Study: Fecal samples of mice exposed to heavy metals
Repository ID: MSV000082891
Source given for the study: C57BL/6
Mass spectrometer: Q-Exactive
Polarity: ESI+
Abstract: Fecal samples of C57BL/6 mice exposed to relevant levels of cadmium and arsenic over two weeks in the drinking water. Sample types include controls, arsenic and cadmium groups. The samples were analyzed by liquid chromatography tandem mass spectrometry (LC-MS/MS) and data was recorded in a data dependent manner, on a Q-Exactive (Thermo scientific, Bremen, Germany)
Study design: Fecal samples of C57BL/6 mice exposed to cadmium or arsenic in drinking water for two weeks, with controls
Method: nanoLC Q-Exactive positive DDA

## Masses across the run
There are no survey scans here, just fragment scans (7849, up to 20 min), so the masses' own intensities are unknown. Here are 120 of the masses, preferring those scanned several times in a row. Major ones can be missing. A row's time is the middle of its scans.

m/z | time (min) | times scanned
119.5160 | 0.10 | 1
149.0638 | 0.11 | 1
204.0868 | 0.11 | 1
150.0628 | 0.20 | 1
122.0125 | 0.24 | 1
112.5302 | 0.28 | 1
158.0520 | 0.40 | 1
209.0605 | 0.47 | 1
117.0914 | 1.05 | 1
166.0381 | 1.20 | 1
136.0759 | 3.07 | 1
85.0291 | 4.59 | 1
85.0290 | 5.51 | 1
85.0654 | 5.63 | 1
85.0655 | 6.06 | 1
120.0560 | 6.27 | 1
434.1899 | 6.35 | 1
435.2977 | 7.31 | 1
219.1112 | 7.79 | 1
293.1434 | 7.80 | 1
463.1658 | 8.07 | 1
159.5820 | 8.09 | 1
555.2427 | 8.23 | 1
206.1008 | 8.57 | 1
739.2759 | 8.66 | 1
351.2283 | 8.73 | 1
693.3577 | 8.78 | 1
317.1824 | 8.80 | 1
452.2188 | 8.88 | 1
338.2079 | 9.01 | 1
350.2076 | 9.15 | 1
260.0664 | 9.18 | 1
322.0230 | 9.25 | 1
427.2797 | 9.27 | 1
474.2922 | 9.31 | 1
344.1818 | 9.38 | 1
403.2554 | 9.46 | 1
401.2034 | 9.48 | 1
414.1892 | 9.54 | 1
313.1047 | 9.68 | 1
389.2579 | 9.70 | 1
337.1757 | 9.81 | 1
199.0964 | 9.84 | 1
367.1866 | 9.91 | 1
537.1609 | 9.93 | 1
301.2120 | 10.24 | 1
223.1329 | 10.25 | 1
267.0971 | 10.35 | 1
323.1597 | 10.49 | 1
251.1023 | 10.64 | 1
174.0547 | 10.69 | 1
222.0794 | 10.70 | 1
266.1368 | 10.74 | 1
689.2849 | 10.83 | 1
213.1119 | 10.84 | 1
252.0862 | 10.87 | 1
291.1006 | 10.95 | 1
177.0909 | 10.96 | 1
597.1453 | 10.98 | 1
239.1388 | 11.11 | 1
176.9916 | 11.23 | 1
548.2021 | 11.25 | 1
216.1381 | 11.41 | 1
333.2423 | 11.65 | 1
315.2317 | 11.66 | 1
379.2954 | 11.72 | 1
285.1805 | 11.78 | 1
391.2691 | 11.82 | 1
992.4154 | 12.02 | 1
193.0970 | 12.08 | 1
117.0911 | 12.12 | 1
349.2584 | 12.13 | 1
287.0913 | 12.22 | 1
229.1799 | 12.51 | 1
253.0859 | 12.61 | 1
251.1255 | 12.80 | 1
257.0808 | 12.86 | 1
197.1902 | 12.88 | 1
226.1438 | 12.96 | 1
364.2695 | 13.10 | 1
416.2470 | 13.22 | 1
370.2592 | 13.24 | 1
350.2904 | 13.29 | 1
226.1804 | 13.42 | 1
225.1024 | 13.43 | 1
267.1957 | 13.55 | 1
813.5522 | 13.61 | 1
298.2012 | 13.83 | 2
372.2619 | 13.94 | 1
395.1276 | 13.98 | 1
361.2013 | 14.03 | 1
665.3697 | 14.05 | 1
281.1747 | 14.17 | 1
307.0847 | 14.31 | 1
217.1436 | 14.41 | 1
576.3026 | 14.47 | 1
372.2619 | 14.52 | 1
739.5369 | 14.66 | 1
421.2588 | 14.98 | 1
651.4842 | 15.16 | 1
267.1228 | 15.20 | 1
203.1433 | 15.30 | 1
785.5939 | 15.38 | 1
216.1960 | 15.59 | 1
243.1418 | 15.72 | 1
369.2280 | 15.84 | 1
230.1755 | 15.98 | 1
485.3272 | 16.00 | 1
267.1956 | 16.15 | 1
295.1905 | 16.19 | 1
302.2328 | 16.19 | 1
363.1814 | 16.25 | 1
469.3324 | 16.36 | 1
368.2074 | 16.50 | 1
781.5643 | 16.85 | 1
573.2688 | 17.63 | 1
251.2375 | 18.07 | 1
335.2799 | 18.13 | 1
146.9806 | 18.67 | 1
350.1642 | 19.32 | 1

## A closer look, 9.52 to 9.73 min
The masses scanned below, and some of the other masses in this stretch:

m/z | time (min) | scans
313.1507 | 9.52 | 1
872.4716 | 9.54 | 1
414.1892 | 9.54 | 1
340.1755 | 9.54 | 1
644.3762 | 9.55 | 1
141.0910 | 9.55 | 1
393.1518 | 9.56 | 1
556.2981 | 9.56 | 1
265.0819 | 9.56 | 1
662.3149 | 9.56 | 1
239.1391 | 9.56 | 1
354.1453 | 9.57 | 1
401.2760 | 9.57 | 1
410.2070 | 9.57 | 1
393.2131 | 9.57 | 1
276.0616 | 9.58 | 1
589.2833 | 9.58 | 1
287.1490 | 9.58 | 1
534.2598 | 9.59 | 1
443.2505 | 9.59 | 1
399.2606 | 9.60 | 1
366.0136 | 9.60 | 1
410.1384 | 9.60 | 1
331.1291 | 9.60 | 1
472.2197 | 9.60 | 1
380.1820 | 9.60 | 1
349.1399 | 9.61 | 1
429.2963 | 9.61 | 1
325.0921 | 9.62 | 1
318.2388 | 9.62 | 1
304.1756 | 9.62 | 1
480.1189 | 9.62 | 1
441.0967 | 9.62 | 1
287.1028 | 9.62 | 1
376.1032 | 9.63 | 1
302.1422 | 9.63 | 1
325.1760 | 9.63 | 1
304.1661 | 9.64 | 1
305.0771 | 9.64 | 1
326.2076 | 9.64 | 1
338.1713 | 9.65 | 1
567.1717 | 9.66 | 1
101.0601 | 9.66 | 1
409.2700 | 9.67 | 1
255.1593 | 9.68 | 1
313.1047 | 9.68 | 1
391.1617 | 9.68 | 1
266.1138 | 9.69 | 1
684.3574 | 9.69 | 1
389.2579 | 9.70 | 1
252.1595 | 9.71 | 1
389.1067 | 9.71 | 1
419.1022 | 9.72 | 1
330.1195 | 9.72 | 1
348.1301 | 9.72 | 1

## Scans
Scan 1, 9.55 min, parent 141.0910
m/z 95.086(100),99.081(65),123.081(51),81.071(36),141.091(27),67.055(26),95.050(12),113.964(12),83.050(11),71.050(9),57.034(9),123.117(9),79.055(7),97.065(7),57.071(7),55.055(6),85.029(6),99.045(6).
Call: Ion C8H13O2+, likely [M+H]+ of C8H12O2; structure open.
Assigned peaks:
55.055 C4H7+ (loss of C4H6O2)
57.034 C3H5O+ (loss of C5H8O)
57.071 C4H9+ (loss of C4H4O2)
67.055 C5H7+ (loss of C3H6O2)
71.050 C4H7O+ (loss of C4H6O)
79.055 C6H7+ (loss of C2H6O2)
81.071 C6H9+ (loss of C2H4O2)
83.050 C5H7O+ (loss of C3H6O)
85.029 C4H5O2+ (loss of C4H8)
95.050 C6H7O+ (loss of C2H6O)
95.086 C7H11+ (loss of CH2O2)
97.065 C6H9O+ (loss of C2H4O)
99.045 C5H7O2+ (loss of C3H6)
99.081 C6H11O+ (loss of C2H2O)
123.081 C8H11O+ (loss of H2O)
141.091 precursor

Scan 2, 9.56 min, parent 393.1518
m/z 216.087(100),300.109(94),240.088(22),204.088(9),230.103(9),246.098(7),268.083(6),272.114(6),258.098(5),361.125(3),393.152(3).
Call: Tentatively COC(=O)NC(C(=O)OC)C(O)Cc1c(C)nc2n(C)c3nc[nH]c3c(=O)n12 (C16H20N6O6, [M+H]+). Class: Carboxylic acids and derivatives.
Candidates for C16H20N6O6 [M+H]+, with the chance of each:
0.67 COC(=O)NC(C(=O)OC)C(O)Cc1c(C)nc2n(C)c3nc[nH]c3c(=O)n12
0.03 COC(=O)NC(CC(O)c1c(C)nc2n(C)c3nc[nH]c3c(=O)n12)C(=O)OC (in silico)
0.30 something else
Assigned peaks:
216.087 C9H14NO5+
240.088 C11H14NO5+
300.109 C11H16N4O6+•
393.152 precursor

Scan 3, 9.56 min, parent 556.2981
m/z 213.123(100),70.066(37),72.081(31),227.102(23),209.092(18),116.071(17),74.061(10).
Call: The ion is C25H42N5O9+. Class: Polypeptides.
Assigned peaks:
70.066 C4H8N+
72.081 C4H10N+
74.061 C3H8NO+
116.071 C5H10NO2+
209.092 C10H13N2O3+

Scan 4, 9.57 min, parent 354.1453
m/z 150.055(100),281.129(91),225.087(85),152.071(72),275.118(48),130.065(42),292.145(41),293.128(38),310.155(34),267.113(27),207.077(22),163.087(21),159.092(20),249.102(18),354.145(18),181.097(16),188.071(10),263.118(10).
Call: Ion C19H20N3O4+, likely [M+H]+ of C19H19N3O4; structure open.
Candidates for C19H19N3O4 [M+H]+, with the chance of each:
0.46 Cc1ncc(CO)c(C2NC(C(=O)O)Cc3c2[nH]c2ccccc32)c1O
0.09 Cc1ncc(CO)c(C=NC(Cc2c[nH]c3ccccc23)C(=O)O)c1O
0.03 O=C(O)C1=CC(=CC=NC(Cc2c[nH]c3ccccc23)C(=O)O)CCN1
0.42 something else
Assigned peaks:
130.065 C9H8N+
150.055 C8H8NO2+
152.071 C8H10NO2+
159.092 C10H11N2+
163.087 C9H11N2O+
181.097 C9H13N2O2+
188.071 C11H10NO2+
207.077 C10H11N2O3+
225.087 C10H13N2O4+
249.102 C16H13N2O+
263.118 C17H15N2O+ (loss of C2H5NO3)
267.113 C16H15N2O2+ (loss of C3H5NO2)
275.118 C18H15N2O+ (loss of CH5NO3)
281.129 C17H17N2O2+ (loss of C2H3NO2)
292.145 C18H18N3O+ (loss of CH2O3)
293.128 C18H17N2O2+ (loss of CH3NO2)
310.155 C18H20N3O2+ (loss of CO2)
354.145 precursor

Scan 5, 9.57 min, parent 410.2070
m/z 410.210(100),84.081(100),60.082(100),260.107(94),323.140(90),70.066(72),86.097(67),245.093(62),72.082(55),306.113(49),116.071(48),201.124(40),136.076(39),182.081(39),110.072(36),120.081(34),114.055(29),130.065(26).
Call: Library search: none. Tentative formulas, best first: C23H28N3O4+ 0.22. Small ions: 130.065 C9H8N+, 120.081 C8H10N+, 116.071 C5H10NO2+, 114.055 C5H8NO2+, 86.097 C5H12N+, 84.081 C5H10N+, 72.082 C4H10N+, 70.066 C4H8N+, 60.082 C3H10N+. Commonly read as 130.065 (indole methylene), 120.081 (phenylalanine immonium), 86.097 (leucine or isoleucine immonium), though other structures fit.

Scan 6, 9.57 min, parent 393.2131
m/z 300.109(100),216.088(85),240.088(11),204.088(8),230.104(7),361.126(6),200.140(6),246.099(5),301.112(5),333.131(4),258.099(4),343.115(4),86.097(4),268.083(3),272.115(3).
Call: The ion is C19H29N4O5+. This scan alone may not settle the call.

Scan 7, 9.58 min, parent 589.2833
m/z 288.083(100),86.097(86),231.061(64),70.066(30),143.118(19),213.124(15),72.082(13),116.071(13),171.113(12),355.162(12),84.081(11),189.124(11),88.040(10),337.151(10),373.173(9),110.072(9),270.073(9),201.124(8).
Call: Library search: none. No formula scored well. Small ions: 116.071 C5H10NO2+, 88.040 C3H6NO2+, 86.097 C5H12N+, 84.081 C5H10N+, 72.082 C4H10N+, 70.066 C4H8N+. Commonly read as 86.097 (leucine or isoleucine immonium), 70.066 (proline immonium), though other structures fit.

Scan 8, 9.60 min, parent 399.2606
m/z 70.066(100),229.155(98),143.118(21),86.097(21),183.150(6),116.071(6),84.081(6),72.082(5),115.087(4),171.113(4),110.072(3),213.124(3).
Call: [M+H]+ of C19H34N4O5; a weak lead is CCC(C)C(NC(=O)C1CCCN1C(=O)C(NC(=O)C(C)N)C(C)C)C(=O)O or something close to it.
Candidates for C19H34N4O5 [M+H]+, with the chance of each:
0.36 CCC(C)C(NC(=O)C1CCCN1C(=O)C(NC(=O)C(C)N)C(C)C)C(=O)O
0.03 CC(C)CC(NC(=O)C1CCCN1C(=O)C(NC(=O)C(C)N)C(C)C)C(=O)O (in silico)
0.61 something else
Assigned peaks:
70.066 C4H8N+
72.082 C4H10N+
84.081 C5H10N+
86.097 C5H12N+
115.087 C5H11N2O+
116.071 C5H10NO2+
143.118 C7H15N2O+
183.150 C10H19N2O+
229.155 C11H21N2O3+

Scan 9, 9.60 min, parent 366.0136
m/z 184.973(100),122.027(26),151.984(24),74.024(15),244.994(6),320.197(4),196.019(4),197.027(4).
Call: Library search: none. Tentative formulas, best first: C15H13ClN3O2S2+ 0.77. Under C15H13ClN3O2S2+: fragments: 244.994 C12H6ClN2S+, 184.973 C7H5O2S2+, 151.984 C3H6NO2S2+, 122.027 C3H8NO2S+, 74.024 C2H4NO2+.

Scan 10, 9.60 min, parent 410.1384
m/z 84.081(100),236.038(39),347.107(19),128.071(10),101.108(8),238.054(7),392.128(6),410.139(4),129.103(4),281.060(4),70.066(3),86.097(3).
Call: Ion C18H24N3O6S+, likely [M+H]+ of C18H23N3O6S; structure open. Class: Carboxylic acids and derivatives.
Assigned peaks:
84.081 C5H10N+
101.108 C5H13N2+
128.071 C6H10NO2+
129.103 C6H13N2O+
236.038 C11H10NO3S+
238.054 C11H12NO3S+
347.107 C17H19N2O4S+ (loss of CH5NO2)
392.128 C18H22N3O5S+ (loss of H2O)
410.139 precursor

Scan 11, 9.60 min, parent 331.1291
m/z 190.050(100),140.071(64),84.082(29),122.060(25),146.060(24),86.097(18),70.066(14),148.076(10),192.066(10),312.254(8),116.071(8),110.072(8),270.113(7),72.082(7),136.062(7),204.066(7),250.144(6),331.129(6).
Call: Best ion formula, uncertain: C17H19N2O5+.
Assigned peaks:
70.066 C4H8N+
72.082 C4H10N+
84.082 C5H10N+
86.097 C5H12N+
116.071 C5H10NO2+
122.060 C7H8NO+
140.071 C7H10NO2+
146.060 C9H8NO+
148.076 C9H10NO+
190.050 C10H8NO3+
192.066 C10H10NO3+
204.066 C11H10NO3+
270.113 C16H16NO3+ (loss of CH3NO2)
331.129 precursor

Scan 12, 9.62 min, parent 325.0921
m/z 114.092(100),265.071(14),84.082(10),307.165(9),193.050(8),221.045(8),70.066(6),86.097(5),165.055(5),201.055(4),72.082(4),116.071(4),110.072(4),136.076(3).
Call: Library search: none. No formula scored well. Precursor loses C2H4O2 to 265.071. Small ions: 114.092 C6H12NO+, 86.097 C5H12N+, 84.082 C5H10N+, 70.066 C4H8N+.

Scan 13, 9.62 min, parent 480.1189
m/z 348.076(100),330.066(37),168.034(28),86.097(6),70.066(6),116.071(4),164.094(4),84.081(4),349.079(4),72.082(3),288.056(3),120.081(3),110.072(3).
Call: Best ion formula, uncertain: C19H22N5O8S+.
Assigned peaks:
70.066 C4H8N+
84.081 C5H10N+
86.097 C5H12N+
116.071 C5H10NO2+
164.094 C7H10N5+

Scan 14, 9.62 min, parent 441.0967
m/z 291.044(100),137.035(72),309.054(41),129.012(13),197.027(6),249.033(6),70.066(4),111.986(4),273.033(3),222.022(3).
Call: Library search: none. Tentative formulas, best first: C18H21N2O9S+ 0.54. If right, neutral C18H20N2O9S, [M+H]+. Under C18H21N2O9S+: fragments: 309.054 C13H13N2O5S+, 291.044 C13H11N2O4S+, 249.033 C11H9N2O3S+, 197.027 C9H9O3S+, 137.035 C6H5N2O2+, 129.012 C4H5N2OS+, 70.066 C4H8N+. Precursor loses C5H8O4 to 309.054.

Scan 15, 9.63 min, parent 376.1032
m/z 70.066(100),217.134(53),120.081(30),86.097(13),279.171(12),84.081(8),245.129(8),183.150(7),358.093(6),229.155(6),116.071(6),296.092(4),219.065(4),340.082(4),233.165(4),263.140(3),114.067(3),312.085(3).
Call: The ion is C18H18NO8+. This scan alone may not settle the call.
Assigned peaks:
70.066 C4H8N+
84.081 C5H10N+
116.071 C5H10NO2+
120.081 C8H10N+
296.092 C17H14NO4+ (loss of CH4O4)
358.093 C18H16NO7+ (loss of H2O)

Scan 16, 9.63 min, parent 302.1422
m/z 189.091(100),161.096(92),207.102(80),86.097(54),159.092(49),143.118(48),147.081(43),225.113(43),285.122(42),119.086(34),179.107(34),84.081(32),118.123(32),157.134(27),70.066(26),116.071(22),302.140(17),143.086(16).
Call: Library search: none. Tentative formulas, best first: C14H24NO4S+ 0.38. Small ions: 159.092 C10H11N2+, 143.086 C11H11+, 119.086 C9H11+, 118.123 C6H16NO+, 116.071 C5H10NO2+, 86.097 C5H12N+, 84.081 C5H10N+, 70.066 C4H8N+. Commonly read as 159.092 (tryptophan immonium), 86.097 (leucine or isoleucine immonium), 84.081 (lysine or pipecolate immonium), though other structures fit.

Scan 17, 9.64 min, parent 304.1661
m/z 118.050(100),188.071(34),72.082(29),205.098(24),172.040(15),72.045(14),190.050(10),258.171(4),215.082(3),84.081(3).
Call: Likely Val-trp, CC(C)C(N)C(=O)NC(Cc1c[nH]c2ccccc12)C(=O)O or a close isomer (C16H21N3O3, [M+H]+). Class: Carboxylic acids and derivatives.
Assigned peaks:
72.045 C3H6NO+
72.082 C4H10N+
118.050 C4H8NO3+
172.040 C10H6NO2+
188.071 C11H10NO2+
190.050 C10H8NO3+
205.098 C11H13N2O2+ (loss of C5H9NO)

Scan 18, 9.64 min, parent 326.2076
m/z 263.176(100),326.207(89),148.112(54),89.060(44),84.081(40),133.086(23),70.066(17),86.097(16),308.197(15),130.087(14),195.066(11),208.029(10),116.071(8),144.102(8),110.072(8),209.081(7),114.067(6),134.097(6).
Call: Best ion formula, uncertain: C16H28N3O4+. This scan alone may not settle the call.
Assigned peaks:
70.066 C4H8N+
84.081 C5H10N+
86.097 C5H12N+
110.072 C5H8N3+
114.067 C4H8N3O+
116.071 C5H10NO2+
130.087 C6H12NO2+
134.097 C9H12N+
144.102 C7H14NO2+
148.112 C10H14N+
195.066 C10H11O4+
263.176 C15H23N2O2+ (loss of CH5NO2)
308.197 C16H26N3O3+ (loss of H2O)
326.207 precursor

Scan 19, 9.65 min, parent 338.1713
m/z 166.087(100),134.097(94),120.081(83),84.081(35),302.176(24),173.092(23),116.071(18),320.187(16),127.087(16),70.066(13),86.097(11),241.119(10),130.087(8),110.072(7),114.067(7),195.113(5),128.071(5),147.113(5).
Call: Ion C16H24N3O5+, likely [M+H]+ of C16H23N3O5; structure open.
Assigned peaks:
70.066 C4H8N+
84.081 C5H10N+
86.097 C5H12N+
110.072 C5H8N3+
114.067 C4H8N3O+
116.071 C5H10NO2+
120.081 C8H10N+
127.087 C6H11N2O+
128.071 C6H10NO2+
130.087 C6H12NO2+
134.097 C9H12N+
147.113 C6H15N2O2+
166.087 C9H12NO2+
173.092 C7H13N2O3+
195.113 C10H15N2O2+
241.119 C11H17N2O4+ (loss of C5H7NO)

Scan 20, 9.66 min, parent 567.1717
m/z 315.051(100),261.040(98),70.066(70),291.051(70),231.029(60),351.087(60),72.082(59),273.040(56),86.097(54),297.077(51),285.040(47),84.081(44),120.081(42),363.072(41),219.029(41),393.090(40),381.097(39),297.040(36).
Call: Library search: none. No formula scored well. Small ions: 120.081 C8H10N+, 86.097 C5H12N+, 84.081 C5H10N+, 72.082 C4H10N+, 70.066 C4H8N+. Commonly read as 120.081 (phenylalanine immonium), 86.097 (leucine or isoleucine immonium), 84.081 (lysine or pipecolate immonium), though other structures fit.

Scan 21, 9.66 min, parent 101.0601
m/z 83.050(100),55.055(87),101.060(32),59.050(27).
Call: Ion C5H9O2+, likely [M+H]+ of C5H8O2; structure open. Class: Lactones.
Candidates for C5H8O2 [M+H]+, with the chance of each:
0.47 5-valerolactone, O=C1CCCCO1
0.09 pent-2-enoic acid, CCC=CC(=O)O
0.05 4-ethyloxetan-2-one, CCC1CC(=O)O1
0.39 something else
Assigned peaks:
55.055 C4H7+ (loss of CH2O2)
59.050 C3H7O+ (loss of C2H2O)
83.050 C5H7O+ (loss of H2O)
101.060 precursor

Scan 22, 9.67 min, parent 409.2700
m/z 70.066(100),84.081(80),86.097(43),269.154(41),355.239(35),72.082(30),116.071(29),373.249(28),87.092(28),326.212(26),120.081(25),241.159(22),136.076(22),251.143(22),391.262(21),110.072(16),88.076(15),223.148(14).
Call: Best ion formula, uncertain: C22H37N2O5+. This ion alone may not settle the call.
Assigned peaks:
70.066 C4H8N+
72.082 C4H10N+
84.081 C5H10N+
86.097 C5H12N+
87.092 C4H11N2+
88.076 C4H10NO+
116.071 C5H10NO2+
120.081 C8H10N+
136.076 C8H10NO+
223.148 C17H19+
326.212 C21H28NO2+
355.239 C22H31N2O2+ (loss of 3 H2O)
373.249 C22H33N2O3+ (loss of 2 H2O)
391.262 C22H35N2O4+ (loss of H2O)

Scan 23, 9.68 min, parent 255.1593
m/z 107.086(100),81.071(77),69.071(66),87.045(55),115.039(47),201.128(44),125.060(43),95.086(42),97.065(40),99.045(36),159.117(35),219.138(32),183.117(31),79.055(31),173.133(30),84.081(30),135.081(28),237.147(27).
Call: The ion is best explained as C14H23O4+.
Assigned peaks:
69.071 C5H9+
79.055 C6H7+
81.071 C6H9+
87.045 C4H7O2+
95.086 C7H11+
97.065 C6H9O+
99.045 C5H7O2+
107.086 C8H11+
115.039 C5H7O3+
125.060 C7H9O2+
135.081 C9H11O+
159.117 C12H15+
173.133 C13H17+
183.117 C14H15+
201.128 C14H17O+ (loss of 3 H2O)
219.138 C14H19O2+ (loss of 2 H2O)

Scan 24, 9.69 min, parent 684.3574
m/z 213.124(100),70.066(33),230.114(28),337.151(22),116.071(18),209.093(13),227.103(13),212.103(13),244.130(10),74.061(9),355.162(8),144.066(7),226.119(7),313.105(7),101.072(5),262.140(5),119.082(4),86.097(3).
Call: The ion is C30H50N7O11+.
Assigned peaks:
70.066 C4H8N+
74.061 C3H8NO+
101.072 C4H9N2O+
116.071 C5H10NO2+
119.082 C4H11N2O2+
144.066 C6H10NO3+
209.093 C10H13N2O3+
212.103 C9H14N3O3+
213.124 C10H17N2O3+
226.119 C10H16N3O3+
227.103 C10H15N2O4+
230.114 C9H16N3O4+
244.130 C10H18N3O4+
262.140 C10H20N3O5+

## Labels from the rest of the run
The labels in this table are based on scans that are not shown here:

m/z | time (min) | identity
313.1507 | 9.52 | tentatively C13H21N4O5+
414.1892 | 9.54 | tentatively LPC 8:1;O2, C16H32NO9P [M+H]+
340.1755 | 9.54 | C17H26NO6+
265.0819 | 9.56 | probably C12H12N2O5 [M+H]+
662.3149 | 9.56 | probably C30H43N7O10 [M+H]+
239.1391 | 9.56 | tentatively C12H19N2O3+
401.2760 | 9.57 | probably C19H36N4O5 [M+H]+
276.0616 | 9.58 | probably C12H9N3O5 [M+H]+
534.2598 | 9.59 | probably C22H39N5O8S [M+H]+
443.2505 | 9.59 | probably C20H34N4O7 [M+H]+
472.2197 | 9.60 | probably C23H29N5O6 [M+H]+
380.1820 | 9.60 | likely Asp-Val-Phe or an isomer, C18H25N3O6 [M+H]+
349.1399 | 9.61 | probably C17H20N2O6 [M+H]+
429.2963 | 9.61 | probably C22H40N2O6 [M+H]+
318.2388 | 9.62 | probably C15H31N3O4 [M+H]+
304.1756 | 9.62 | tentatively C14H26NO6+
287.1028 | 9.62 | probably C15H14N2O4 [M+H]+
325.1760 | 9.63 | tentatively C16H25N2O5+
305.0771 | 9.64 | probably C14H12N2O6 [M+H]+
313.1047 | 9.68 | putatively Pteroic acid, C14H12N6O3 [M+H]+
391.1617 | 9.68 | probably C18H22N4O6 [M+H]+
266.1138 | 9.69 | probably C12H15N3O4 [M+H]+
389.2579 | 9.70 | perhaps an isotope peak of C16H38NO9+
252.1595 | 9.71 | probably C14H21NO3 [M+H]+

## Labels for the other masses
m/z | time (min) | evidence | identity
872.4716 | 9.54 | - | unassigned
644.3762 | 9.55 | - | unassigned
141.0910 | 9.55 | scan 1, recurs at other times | probably C8H12O2 [M+H]+ (perhaps background, or a peak's tail)
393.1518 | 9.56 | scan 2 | tentatively COC(=O)NC(C(=O)OC)C(O)Cc1c(C)nc2n(C)c3nc[nH]c3c(=O)n12, C16H20N6O6 [M+H]+
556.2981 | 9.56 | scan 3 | C25H42N5O9+
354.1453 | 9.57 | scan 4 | probably C19H19N3O4 [M+H]+
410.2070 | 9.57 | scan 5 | unassigned
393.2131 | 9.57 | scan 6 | probably C19H29N4O5+
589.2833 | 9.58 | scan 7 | unassigned
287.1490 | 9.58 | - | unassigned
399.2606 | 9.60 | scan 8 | tentatively CCC(C)C(NC(=O)C1CCCN1C(=O)C(NC(=O)C(C)N)C(C)C)C(=O)O or an isomer, C19H34N4O5 [M+H]+
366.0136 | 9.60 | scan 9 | unassigned
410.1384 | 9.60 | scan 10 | probably C18H23N3O6S [M+H]+
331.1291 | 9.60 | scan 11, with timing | probably [M+H-H2O]+ of the molecule that gives 349.1399 (C17H20N2O6)
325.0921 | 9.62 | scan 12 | unassigned
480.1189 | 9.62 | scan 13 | tentatively C19H22N5O8S+
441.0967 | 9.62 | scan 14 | unassigned
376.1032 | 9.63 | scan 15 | probably C18H18NO8+
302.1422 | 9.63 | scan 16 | unassigned
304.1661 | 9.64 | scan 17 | likely Val-trp or an isomer, C16H21N3O3 [M+H]+
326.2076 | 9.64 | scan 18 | tentatively C16H28N3O4+
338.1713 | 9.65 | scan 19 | probably C16H23N3O5 [M+H]+
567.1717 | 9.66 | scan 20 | unassigned
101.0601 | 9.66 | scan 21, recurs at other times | probably C5H8O2 [M+H]+ (perhaps background, or a peak's tail)
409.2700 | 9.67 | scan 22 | tentatively C22H37N2O5+
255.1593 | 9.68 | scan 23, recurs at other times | C14H23O4+ (perhaps background, or a peak's tail)
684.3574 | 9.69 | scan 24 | C30H50N7O11+
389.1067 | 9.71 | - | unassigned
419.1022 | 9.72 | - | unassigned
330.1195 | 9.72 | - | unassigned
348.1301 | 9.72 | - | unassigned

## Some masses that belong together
- At 9.61 min, 2 masses probably come from one molecule, C17H20N2O6: 349.1399 [M+H]+ and 331.1291 [M+H-H2O]+.